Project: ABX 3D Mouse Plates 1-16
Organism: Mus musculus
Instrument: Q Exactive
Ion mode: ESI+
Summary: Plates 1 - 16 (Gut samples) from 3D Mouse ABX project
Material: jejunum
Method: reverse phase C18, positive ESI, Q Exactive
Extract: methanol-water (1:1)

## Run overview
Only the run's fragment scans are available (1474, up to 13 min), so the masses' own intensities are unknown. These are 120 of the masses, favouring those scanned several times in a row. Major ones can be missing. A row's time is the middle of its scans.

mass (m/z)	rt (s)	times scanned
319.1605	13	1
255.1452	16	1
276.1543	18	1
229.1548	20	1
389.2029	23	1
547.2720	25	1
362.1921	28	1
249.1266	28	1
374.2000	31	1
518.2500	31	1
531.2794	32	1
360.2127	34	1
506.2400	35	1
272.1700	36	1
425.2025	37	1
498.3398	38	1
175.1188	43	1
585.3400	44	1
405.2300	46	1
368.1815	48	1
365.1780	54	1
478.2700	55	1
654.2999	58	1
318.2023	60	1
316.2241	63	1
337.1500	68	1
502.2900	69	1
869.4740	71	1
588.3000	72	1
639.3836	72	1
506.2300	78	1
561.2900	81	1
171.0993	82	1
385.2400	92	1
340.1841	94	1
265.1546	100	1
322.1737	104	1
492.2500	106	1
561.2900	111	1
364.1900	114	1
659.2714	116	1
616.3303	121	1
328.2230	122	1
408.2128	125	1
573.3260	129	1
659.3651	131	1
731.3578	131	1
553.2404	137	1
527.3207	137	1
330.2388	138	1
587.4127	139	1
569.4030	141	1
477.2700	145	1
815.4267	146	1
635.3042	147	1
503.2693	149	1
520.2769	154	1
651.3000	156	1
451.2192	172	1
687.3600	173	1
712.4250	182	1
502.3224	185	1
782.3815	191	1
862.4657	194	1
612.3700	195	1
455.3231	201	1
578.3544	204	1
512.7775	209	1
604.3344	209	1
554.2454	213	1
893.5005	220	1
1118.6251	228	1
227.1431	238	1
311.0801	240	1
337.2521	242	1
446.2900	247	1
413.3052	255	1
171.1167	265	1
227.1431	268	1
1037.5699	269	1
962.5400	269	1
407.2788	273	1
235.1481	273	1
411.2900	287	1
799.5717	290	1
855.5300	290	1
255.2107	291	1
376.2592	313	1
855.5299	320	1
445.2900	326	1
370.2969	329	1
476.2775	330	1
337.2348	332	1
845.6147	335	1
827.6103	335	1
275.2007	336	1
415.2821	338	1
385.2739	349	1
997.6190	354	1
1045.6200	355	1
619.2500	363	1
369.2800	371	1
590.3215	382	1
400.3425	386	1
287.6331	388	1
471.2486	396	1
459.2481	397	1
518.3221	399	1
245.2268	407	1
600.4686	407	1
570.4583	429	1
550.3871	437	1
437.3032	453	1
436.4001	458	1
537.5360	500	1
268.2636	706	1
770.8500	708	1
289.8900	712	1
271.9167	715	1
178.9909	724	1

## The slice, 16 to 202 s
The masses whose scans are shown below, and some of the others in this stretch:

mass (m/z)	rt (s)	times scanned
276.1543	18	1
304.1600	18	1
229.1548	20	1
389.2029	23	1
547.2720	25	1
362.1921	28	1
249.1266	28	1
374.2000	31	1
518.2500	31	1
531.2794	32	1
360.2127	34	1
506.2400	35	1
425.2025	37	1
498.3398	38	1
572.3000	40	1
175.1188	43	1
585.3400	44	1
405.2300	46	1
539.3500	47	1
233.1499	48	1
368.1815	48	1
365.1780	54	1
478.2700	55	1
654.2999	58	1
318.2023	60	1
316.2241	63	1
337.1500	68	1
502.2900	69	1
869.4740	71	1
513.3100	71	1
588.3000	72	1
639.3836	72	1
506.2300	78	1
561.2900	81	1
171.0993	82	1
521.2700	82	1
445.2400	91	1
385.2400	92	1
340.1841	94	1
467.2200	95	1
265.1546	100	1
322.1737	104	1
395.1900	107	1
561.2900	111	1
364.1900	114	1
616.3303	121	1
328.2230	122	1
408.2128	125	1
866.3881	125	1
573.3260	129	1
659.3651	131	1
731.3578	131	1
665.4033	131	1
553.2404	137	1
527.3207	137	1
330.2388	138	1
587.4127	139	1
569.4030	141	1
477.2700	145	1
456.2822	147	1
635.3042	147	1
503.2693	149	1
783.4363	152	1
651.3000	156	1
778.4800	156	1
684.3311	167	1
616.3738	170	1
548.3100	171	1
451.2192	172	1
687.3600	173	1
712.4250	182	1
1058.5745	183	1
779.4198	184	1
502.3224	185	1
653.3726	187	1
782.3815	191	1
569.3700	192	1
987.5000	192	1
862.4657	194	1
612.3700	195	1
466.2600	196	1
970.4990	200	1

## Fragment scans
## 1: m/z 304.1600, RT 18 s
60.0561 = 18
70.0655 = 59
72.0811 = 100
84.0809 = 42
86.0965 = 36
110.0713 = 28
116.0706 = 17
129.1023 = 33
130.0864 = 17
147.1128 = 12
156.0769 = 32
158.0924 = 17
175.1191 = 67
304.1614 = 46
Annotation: By mass alone: 158.0924 C6H12N3O2+, 156.0769 C6H10N3O2+, 147.1128 C6H15N2O2+, 110.0713 C5H8N3+, 86.0965 C5H12N+, 84.0809 C5H10N+, 72.0811 C4H10N+, 70.0655 C4H8N+.

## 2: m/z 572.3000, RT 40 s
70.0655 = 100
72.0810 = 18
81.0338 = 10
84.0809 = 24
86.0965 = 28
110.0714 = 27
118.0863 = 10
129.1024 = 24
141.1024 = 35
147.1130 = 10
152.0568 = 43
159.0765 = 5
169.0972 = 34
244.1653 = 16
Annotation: By mass alone: 169.0972 C8H13N2O2+, 159.0765 C6H11N2O3+, 147.1130 C6H15N2O2+, 141.1024 C7H13N2O+, 118.0863 C5H12NO2+, 110.0714 C5H8N3+, 86.0965 C5H12N+, 84.0809 C5H10N+, 81.0338 C5H5O+, 72.0810 C4H10N+, 70.0655 C4H8N+.

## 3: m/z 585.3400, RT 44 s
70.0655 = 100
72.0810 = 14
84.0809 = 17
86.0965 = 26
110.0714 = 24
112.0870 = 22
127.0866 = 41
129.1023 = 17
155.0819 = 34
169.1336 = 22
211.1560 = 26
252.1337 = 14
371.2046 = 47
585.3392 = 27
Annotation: By mass alone: 169.1336 C9H17N2O+, 155.0819 C7H11N2O2+, 127.0866 C6H11N2O+, 112.0870 C5H10N3+, 110.0714 C5H8N3+, 86.0965 C5H12N+, 84.0809 C5H10N+, 72.0810 C4H10N+, 70.0655 C4H8N+. Tentative formulas, best first: C30H45N6O6+, score 0.13.

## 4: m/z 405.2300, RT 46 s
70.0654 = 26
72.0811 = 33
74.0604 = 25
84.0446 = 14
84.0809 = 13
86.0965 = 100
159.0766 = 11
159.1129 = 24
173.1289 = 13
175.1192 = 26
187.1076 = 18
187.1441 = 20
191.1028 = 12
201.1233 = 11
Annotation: By mass alone: 173.1289 C8H17N2O2+, 159.1129 C7H15N2O2+, 159.0766 C6H11N2O3+, 86.0965 C5H12N+, 84.0809 C5H10N+, 84.0446 C4H6NO+, 74.0604 C3H8NO+, 72.0811 C4H10N+, 70.0654 C4H8N+.

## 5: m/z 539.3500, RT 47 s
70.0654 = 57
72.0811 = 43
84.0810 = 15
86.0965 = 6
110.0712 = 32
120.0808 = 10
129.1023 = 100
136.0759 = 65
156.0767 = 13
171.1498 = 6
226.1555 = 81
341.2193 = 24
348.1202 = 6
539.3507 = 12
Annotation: By mass alone: 171.1498 C9H19N2O+, 156.0767 C6H10N3O2+, 136.0759 C8H10NO+, 120.0808 C8H10N+, 110.0712 C5H8N3+, 86.0965 C5H12N+, 84.0810 C5H10N+, 72.0811 C4H10N+, 70.0654 C4H8N+.

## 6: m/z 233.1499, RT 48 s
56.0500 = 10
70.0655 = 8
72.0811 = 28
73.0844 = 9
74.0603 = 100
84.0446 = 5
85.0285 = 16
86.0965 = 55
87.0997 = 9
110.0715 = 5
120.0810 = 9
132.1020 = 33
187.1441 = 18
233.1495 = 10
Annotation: Ion C10H21N2O4+, likely [M+H]+ of C10H20N2O4; structure open.
Assigned peaks: 233.1495: C10H21N2O4+ precursor; 187.1441: C9H19N2O2+ (loss of CH2O2); 132.1020: C6H14NO2+ (loss of C4H7NO2); 120.0810: C8H10N+; 86.0965: C5H12N+ (loss of C5H9NO4); 85.0285: C4H5O2+ (loss of C6H16N2O2); 84.0446: C4H6NO+ (loss of C6H15NO3); 74.0603: C3H8NO+ (loss of C7H13NO3); 72.0811: C4H10N+ (loss of C6H11NO4); 70.0655: C4H8N+ (loss of C6H13NO4); 56.0500: C3H6N+ (loss of C7H15NO4)
Candidates for C10H20N2O4 [M+H]+, with the chance of each: Threonylleucine, CC(C)CC(NC(=O)C(N)C(C)O)C(=O)O, p=7%; Thr-Ile, CCC(C)C(NC(=O)C(N)C(C)O)C(=O)O, p=6%; none of these, p=87%

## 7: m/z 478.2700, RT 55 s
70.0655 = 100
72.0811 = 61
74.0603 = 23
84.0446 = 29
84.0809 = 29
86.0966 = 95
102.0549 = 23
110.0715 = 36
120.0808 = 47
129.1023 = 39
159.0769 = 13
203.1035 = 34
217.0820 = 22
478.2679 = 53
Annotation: Ion C20H40N5O6S+, likely [M+H]+ of C20H39N5O6S; structure open. This scan alone may not settle the call.
Assigned peaks: 478.2679: C20H40N5O6S+ precursor; 217.0820: C8H13N2O5+; 203.1035: C8H15N2O4+; 159.0769: C6H11N2O3+; 120.0808: C8H10N+; 110.0715: C5H8N3+; 102.0549: C4H8NO2+; 86.0966: C5H12N+; 84.0809: C5H10N+; 84.0446: C4H6NO+; 74.0603: C3H8NO+; 72.0811: C4H10N+; 70.0655: C4H8N+

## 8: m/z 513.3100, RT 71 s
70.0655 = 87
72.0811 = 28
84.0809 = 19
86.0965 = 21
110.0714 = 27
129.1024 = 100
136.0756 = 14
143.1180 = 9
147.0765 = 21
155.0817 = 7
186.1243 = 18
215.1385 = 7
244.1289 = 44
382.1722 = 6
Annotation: By mass alone: 155.0817 C7H11N2O2+, 147.0765 C5H11N2O3+, 143.1180 C7H15N2O+, 136.0756 C8H10NO+, 110.0714 C5H8N3+, 86.0965 C5H12N+, 84.0809 C5H10N+, 72.0811 C4H10N+, 70.0655 C4H8N+. Tentative formulas, best first: C25H45N4O5S+, score 0.12.

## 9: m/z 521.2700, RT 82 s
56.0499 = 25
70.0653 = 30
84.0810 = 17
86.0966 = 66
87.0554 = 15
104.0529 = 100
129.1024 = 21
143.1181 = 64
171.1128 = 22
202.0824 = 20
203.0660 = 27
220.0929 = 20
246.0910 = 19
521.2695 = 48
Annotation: Ion formula probably C22H38N6NaO7+. Another ion of the same compound would help confirm this.
Assigned peaks: 521.2695: C22H38N6NaO7+ precursor; 246.0910: C17H12NO+; 220.0929: C7H14N3O5+; 202.0824: C7H12N3O4+; 171.1128: C8H15N2O2+; 143.1181: C7H15N2O+; 87.0554: C3H7N2O+; 86.0966: C5H12N+; 84.0810: C5H10N+; 70.0653: C4H8N+; 56.0499: C3H6N+

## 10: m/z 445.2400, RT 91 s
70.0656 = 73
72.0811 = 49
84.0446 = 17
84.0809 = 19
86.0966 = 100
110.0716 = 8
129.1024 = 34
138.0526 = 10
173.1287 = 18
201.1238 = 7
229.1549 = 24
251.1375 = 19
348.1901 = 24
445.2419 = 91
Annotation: Ion formula probably C21H34N4NaO5+. Another ion of the same compound would help confirm this.
Assigned peaks: 445.2419: C21H34N4NaO5+ precursor; 348.1901: C16H27N3NaO4+ (loss of C5H7NO); 251.1375: C11H20N2NaO3+ (loss of C10H14N2O2); 229.1549: C11H21N2O3+; 201.1238: C9H17N2O3+; 173.1287: C8H17N2O2+; 138.0526: C5H9NNaO2+; 110.0716: C5H8N3+; 86.0966: C5H12N+; 84.0809: C5H10N+; 84.0446: C4H6NO+; 72.0811: C4H10N+; 70.0656: C4H8N+

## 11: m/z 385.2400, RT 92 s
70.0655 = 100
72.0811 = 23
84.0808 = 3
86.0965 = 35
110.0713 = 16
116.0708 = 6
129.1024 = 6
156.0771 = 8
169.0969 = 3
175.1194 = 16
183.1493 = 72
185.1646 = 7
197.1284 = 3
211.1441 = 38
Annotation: By mass alone: 156.0771 C6H10N3O2+, 116.0708 C5H10NO2+, 110.0713 C5H8N3+, 86.0965 C5H12N+, 72.0811 C4H10N+, 70.0655 C4H8N+.

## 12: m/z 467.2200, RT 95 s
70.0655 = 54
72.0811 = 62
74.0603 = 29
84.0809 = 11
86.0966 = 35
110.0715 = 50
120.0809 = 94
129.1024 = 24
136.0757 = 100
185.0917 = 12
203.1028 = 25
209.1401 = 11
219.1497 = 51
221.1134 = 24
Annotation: By mass alone: 136.0757 C8H10NO+, 120.0809 C8H10N+, 110.0715 C5H8N3+, 86.0966 C5H12N+, 84.0809 C5H10N+, 74.0603 C3H8NO+, 72.0811 C4H10N+, 70.0655 C4H8N+.

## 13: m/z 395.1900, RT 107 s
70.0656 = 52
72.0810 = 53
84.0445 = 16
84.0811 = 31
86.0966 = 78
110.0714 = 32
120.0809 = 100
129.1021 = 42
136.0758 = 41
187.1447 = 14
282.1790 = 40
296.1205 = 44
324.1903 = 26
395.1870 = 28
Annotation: Ion C16H28N4NaO6+, likely [2M+Na]+ of C8H14N2O3; structure open. Another ion of the same compound would help confirm this.
Assigned peaks: 395.1870: C16H28N4NaO6+ precursor; 324.1903: C14H27N3NaO4+ (loss of C2HNO2); 282.1790: C12H25N3NaO3+ (loss of C4H3NO3); 187.1447: C9H19N2O2+; 136.0758: C8H10NO+; 120.0809: C8H10N+; 110.0714: C5H8N3+; 86.0966: C5H12N+; 84.0811: C5H10N+; 84.0445: C4H6NO+; 72.0810: C4H10N+; 70.0656: C4H8N+

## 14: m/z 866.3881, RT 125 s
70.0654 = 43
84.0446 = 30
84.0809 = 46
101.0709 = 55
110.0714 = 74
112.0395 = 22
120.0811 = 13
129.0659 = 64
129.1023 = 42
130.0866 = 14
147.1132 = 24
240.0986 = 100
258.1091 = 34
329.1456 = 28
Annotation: Ion formula probably C37H56N9O15+.
Assigned peaks: 147.1132: C6H15N2O2+; 130.0866: C6H12NO2+; 129.0659: C5H9N2O2+; 120.0811: C8H10N+; 112.0395: C5H6NO2+; 110.0714: C5H8N3+; 101.0709: C4H9N2O+; 84.0809: C5H10N+; 84.0446: C4H6NO+; 70.0654: C4H8N+
Candidates for C37H55N9O15 [M+H]+, with the chance of each: CC(=O)NC(CO)C(=O)NC(CCC(N)=O)C(=O)NC(C)C(=O)NC(CCC(=O)O)C(=O)NC(Cc1ccccc1)C(=O)NC(CC(=O)O)C(=O)NC(CCCCN)C(=O)O (in silico), p=11%; none of these, p=89%

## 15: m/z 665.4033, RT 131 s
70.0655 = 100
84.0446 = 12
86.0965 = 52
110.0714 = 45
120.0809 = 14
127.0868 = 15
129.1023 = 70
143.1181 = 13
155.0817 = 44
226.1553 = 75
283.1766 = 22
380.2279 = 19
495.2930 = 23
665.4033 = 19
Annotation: By mass alone: 155.0817 C7H11N2O2+, 143.1181 C7H15N2O+, 127.0868 C6H11N2O+, 120.0809 C8H10N+, 110.0714 C5H8N3+, 86.0965 C5H12N+, 84.0446 C4H6NO+, 70.0655 C4H8N+.

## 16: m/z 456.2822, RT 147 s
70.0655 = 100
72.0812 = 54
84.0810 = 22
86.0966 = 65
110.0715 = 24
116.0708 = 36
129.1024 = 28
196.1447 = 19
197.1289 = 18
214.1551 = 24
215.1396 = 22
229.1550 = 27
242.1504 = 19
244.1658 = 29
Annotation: Tentatively Gln-Leu-Val-Pro, CC(C)CC(NC(=O)C(N)CCC(N)=O)C(=O)NC(C(=O)N1CCCC1C(=O)O)C(C)C or a related isomer (C21H37N5O6, [M+H]+).
Assigned peaks: 244.1658: C11H22N3O3+; 242.1504: C11H20N3O3+; 229.1550: C11H21N2O3+; 215.1396: C10H19N2O3+; 214.1551: C10H20N3O2+; 197.1289: C10H17N2O2+; 196.1447: C10H18N3O+; 116.0708: C5H10NO2+; 110.0715: C5H8N3+; 86.0966: C5H12N+; 84.0810: C5H10N+; 72.0812: C4H10N+; 70.0655: C4H8N+
Candidates for C21H37N5O6 [M+H]+, with the chance of each: Gln-Leu-Val-Pro, CC(C)CC(NC(=O)C(N)CCC(N)=O)C(=O)NC(C(=O)N1CCCC1C(=O)O)C(C)C, p=40%; CCC(C)C(NC(=O)C(N)CCC(N)=O)C(=O)NC(C(=O)N1CCCC1C(=O)O)C(C)C (in silico), p=4%; none of these, p=56%

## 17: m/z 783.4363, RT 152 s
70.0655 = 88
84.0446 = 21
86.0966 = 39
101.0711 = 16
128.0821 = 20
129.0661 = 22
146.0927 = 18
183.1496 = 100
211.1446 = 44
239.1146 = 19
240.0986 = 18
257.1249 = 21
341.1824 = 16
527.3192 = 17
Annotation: Ion C34H59N10O11+, likely [M+H]+ of C34H58N10O11; structure open.
Assigned peaks: 257.1249: C10H17N4O4+; 239.1146: C10H15N4O3+; 211.1446: C11H19N2O2+; 183.1496: C10H19N2O+; 146.0927: C5H12N3O2+; 129.0661: C5H9N2O2+; 128.0821: C5H10N3O+; 101.0711: C4H9N2O+; 86.0966: C5H12N+; 84.0446: C4H6NO+; 70.0655: C4H8N+

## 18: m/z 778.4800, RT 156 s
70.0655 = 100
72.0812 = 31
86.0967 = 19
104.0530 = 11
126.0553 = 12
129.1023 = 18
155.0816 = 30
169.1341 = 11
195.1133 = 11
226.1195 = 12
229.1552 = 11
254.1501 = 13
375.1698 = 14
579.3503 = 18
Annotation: By mass alone: 169.1341 C9H17N2O+, 155.0816 C7H11N2O2+, 126.0553 C6H8NO2+, 86.0967 C5H12N+, 72.0812 C4H10N+, 70.0655 C4H8N+.

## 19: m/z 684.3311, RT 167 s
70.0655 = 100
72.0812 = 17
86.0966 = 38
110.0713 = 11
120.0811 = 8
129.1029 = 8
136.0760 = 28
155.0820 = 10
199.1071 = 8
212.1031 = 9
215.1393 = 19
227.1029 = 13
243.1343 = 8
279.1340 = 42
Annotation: Ion formula probably C31H47N7NaO9+. Another ion of the same compound would help confirm this.
Assigned peaks: 243.1343: C11H19N2O4+; 227.1029: C10H15N2O4+; 215.1393: C10H19N2O3+; 212.1031: C9H14N3O3+; 199.1071: C9H15N2O3+; 155.0820: C7H11N2O2+; 136.0760: C8H10NO+; 120.0811: C8H10N+; 110.0713: C5H8N3+; 86.0966: C5H12N+; 72.0812: C4H10N+; 70.0655: C4H8N+

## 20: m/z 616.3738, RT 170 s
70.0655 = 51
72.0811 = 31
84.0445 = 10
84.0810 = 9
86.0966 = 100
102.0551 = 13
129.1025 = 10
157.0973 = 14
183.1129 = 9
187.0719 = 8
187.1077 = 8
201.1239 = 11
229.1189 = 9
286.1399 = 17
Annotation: By mass alone: 157.0973 C7H13N2O2+, 102.0551 C4H8NO2+, 86.0966 C5H12N+, 84.0810 C5H10N+, 84.0445 C4H6NO+, 72.0811 C4H10N+, 70.0655 C4H8N+. Tentative formulas, best first: C37H50N3O5+, score 0.13.

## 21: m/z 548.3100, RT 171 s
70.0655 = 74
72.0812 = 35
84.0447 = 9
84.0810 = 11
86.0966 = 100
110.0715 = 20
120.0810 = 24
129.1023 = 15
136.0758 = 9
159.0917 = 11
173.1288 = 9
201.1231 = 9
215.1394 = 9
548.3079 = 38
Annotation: By mass alone: 173.1288 C8H17N2O2+, 159.0917 C10H11N2+, 136.0758 C8H10NO+, 120.0810 C8H10N+, 110.0715 C5H8N3+, 86.0966 C5H12N+, 84.0810 C5H10N+, 84.0447 C4H6NO+, 72.0812 C4H10N+, 70.0655 C4H8N+.

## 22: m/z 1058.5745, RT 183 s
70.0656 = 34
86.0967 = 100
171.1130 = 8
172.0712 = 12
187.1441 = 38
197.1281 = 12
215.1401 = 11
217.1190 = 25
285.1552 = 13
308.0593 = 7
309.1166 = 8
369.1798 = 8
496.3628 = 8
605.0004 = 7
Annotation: By mass alone: 172.0712 C6H10N3O3+, 171.1130 C8H15N2O2+, 86.0967 C5H12N+, 70.0656 C4H8N+.

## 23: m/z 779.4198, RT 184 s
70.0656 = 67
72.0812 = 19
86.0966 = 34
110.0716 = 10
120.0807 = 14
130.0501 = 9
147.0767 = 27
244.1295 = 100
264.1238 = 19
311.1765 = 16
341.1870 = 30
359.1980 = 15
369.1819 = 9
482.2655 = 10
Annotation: By mass alone: 147.0767 C5H11N2O3+, 130.0501 C5H8NO3+, 120.0807 C8H10N+, 110.0716 C5H8N3+, 86.0966 C5H12N+, 72.0812 C4H10N+, 70.0656 C4H8N+.

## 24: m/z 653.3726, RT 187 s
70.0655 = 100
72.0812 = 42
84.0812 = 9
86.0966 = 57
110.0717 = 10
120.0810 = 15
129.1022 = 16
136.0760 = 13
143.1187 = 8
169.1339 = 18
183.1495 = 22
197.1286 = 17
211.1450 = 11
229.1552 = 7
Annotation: By mass alone: 169.1339 C9H17N2O+, 143.1187 C7H15N2O+, 136.0760 C8H10NO+, 120.0810 C8H10N+, 110.0717 C5H8N3+, 86.0966 C5H12N+, 84.0812 C5H10N+, 72.0812 C4H10N+, 70.0655 C4H8N+.

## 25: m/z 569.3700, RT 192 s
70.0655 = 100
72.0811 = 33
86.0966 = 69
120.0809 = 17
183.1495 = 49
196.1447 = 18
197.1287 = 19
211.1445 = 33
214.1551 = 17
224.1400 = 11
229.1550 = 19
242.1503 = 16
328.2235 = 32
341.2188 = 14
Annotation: By mass alone: 120.0809 C8H10N+, 86.0966 C5H12N+, 72.0811 C4H10N+, 70.0655 C4H8N+. Tentative formulas, best first: C32H49N4O5+, score 0.16.

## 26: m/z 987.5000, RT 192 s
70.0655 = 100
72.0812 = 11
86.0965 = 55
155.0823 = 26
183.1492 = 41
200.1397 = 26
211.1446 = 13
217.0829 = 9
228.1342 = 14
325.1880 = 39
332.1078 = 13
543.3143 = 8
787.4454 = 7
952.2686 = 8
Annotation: By mass alone: 86.0965 C5H12N+, 72.0812 C4H10N+, 70.0655 C4H8N+.

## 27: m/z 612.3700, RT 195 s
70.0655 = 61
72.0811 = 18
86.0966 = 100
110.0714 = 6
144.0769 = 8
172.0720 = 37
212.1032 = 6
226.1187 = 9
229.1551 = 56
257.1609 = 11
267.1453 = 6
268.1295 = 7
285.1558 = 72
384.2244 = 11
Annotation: Ion C28H50N7O8+, likely [M+H]+ of C28H49N7O8; structure open.
Assigned peaks: 384.2244: C17H30N5O5+; 268.1295: C12H18N3O4+; 267.1453: C12H19N4O3+; 257.1609: C11H21N4O3+; 229.1551: C11H21N2O3+; 226.1187: C10H16N3O3+; 212.1032: C9H14N3O3+; 172.0720: C6H10N3O3+; 144.0769: C5H10N3O2+; 110.0714: C5H8N3+; 86.0966: C5H12N+; 72.0811: C4H10N+; 70.0655: C4H8N+

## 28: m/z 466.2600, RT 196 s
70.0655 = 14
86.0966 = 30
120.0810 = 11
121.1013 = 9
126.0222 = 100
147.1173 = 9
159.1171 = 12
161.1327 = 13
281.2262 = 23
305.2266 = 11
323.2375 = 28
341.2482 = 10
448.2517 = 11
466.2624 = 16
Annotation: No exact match. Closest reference: taurohyocholic acid, CC(CCC(=O)NCCS(=O)(=O)O)C1CCC2C3C(O)C(O)C4CC(O)CCC4(C)C3CCC12C ([M+H-2H2O]+ 480.2778), shifted by -14.0157 (-CH2). 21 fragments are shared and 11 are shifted. That gives C25H40NO5S+. Treat the relationship as a lead only.
Assigned peaks: 466.2624: C25H40NO5S+ precursor; 448.2517: C25H38NO4S+ (loss of H2O); 341.2482: C23H33O2+ (loss of C2H7NO3S); 323.2375: C23H31O+; 305.2266: C23H29+; 161.1327: C12H17+; 159.1171: C12H15+; 147.1173: C11H15+; 126.0222: C2H8NO3S+; 121.1013: C9H13+

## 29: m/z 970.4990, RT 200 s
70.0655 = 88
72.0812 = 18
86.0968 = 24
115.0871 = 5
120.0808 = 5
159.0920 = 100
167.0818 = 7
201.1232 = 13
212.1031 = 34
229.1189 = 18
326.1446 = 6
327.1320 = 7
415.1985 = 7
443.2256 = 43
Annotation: Ion formula C45H68N11O13+; adduct and structure open. Class: Polypeptides.
Assigned peaks: 327.1320: C14H15N8O2+; 326.1446: C12H24NO9+; 212.1031: C9H14N3O3+; 201.1232: C9H17N2O3+; 167.0818: C8H11N2O2+; 159.0920: C10H11N2+; 120.0808: C8H10N+; 115.0871: C5H11N2O+; 86.0968: C5H12N+; 72.0812: C4H10N+; 70.0655: C4H8N+

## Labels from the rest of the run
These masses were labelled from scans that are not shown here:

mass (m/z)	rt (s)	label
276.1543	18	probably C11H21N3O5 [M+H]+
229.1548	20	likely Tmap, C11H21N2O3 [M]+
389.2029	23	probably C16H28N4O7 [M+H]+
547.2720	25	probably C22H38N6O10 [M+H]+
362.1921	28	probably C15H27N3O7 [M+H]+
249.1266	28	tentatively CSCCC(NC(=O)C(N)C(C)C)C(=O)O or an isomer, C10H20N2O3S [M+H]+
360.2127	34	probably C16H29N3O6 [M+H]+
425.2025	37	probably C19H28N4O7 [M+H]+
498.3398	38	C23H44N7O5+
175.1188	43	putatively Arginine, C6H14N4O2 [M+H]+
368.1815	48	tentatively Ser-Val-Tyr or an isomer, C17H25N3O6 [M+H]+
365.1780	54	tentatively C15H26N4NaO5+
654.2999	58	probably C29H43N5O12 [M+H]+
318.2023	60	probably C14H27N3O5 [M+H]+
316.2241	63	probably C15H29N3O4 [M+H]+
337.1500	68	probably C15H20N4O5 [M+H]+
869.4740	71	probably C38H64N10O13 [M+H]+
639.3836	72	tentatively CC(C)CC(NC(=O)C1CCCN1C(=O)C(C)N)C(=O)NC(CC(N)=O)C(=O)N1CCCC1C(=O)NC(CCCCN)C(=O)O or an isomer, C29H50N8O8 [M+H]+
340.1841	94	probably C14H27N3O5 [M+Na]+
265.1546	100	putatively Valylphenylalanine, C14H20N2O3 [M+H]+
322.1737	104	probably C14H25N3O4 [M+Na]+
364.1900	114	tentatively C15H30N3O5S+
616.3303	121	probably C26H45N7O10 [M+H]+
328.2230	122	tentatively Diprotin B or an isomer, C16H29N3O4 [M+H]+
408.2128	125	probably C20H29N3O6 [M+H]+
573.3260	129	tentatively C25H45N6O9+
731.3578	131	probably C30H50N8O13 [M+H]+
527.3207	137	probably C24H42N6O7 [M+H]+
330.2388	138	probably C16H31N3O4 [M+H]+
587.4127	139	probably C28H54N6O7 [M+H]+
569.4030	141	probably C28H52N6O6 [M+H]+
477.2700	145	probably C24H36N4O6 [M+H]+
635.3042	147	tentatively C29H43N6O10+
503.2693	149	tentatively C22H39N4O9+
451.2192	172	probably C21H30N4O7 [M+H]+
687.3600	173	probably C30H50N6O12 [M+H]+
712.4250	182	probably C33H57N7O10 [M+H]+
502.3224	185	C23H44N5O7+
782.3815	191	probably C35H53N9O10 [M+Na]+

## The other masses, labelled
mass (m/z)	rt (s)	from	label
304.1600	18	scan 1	no label
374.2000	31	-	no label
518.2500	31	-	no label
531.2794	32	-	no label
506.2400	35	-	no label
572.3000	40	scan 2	no label
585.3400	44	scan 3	no label
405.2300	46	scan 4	no label
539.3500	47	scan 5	no label
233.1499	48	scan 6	probably C10H20N2O4 [M+H]+
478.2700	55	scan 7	probably C20H39N5O6S [M+H]+
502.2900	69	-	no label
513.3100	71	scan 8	no label
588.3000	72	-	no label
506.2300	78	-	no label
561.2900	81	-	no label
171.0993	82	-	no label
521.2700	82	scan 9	tentatively C22H38N6NaO7+
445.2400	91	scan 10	tentatively C21H34N4NaO5+
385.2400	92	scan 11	no label
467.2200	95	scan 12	no label
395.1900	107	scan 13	probably C8H14N2O3 [2M+Na]+
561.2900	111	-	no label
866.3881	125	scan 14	tentatively C37H56N9O15+
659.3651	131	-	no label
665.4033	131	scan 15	no label
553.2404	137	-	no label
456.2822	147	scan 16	tentatively Gln-Leu-Val-Pro or an isomer, C21H37N5O6 [M+H]+
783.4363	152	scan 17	probably C34H58N10O11 [M+H]+
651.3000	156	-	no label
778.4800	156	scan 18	no label
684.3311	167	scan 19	tentatively C31H47N7NaO9+
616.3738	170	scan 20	no label
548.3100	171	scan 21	no label
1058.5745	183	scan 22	no label
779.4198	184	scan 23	no label
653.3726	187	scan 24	no label
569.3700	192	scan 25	no label
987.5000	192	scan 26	no label
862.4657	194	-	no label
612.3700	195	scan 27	probably C28H49N7O8 [M+H]+
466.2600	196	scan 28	C25H40NO5S+
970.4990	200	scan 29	C45H68N11O13+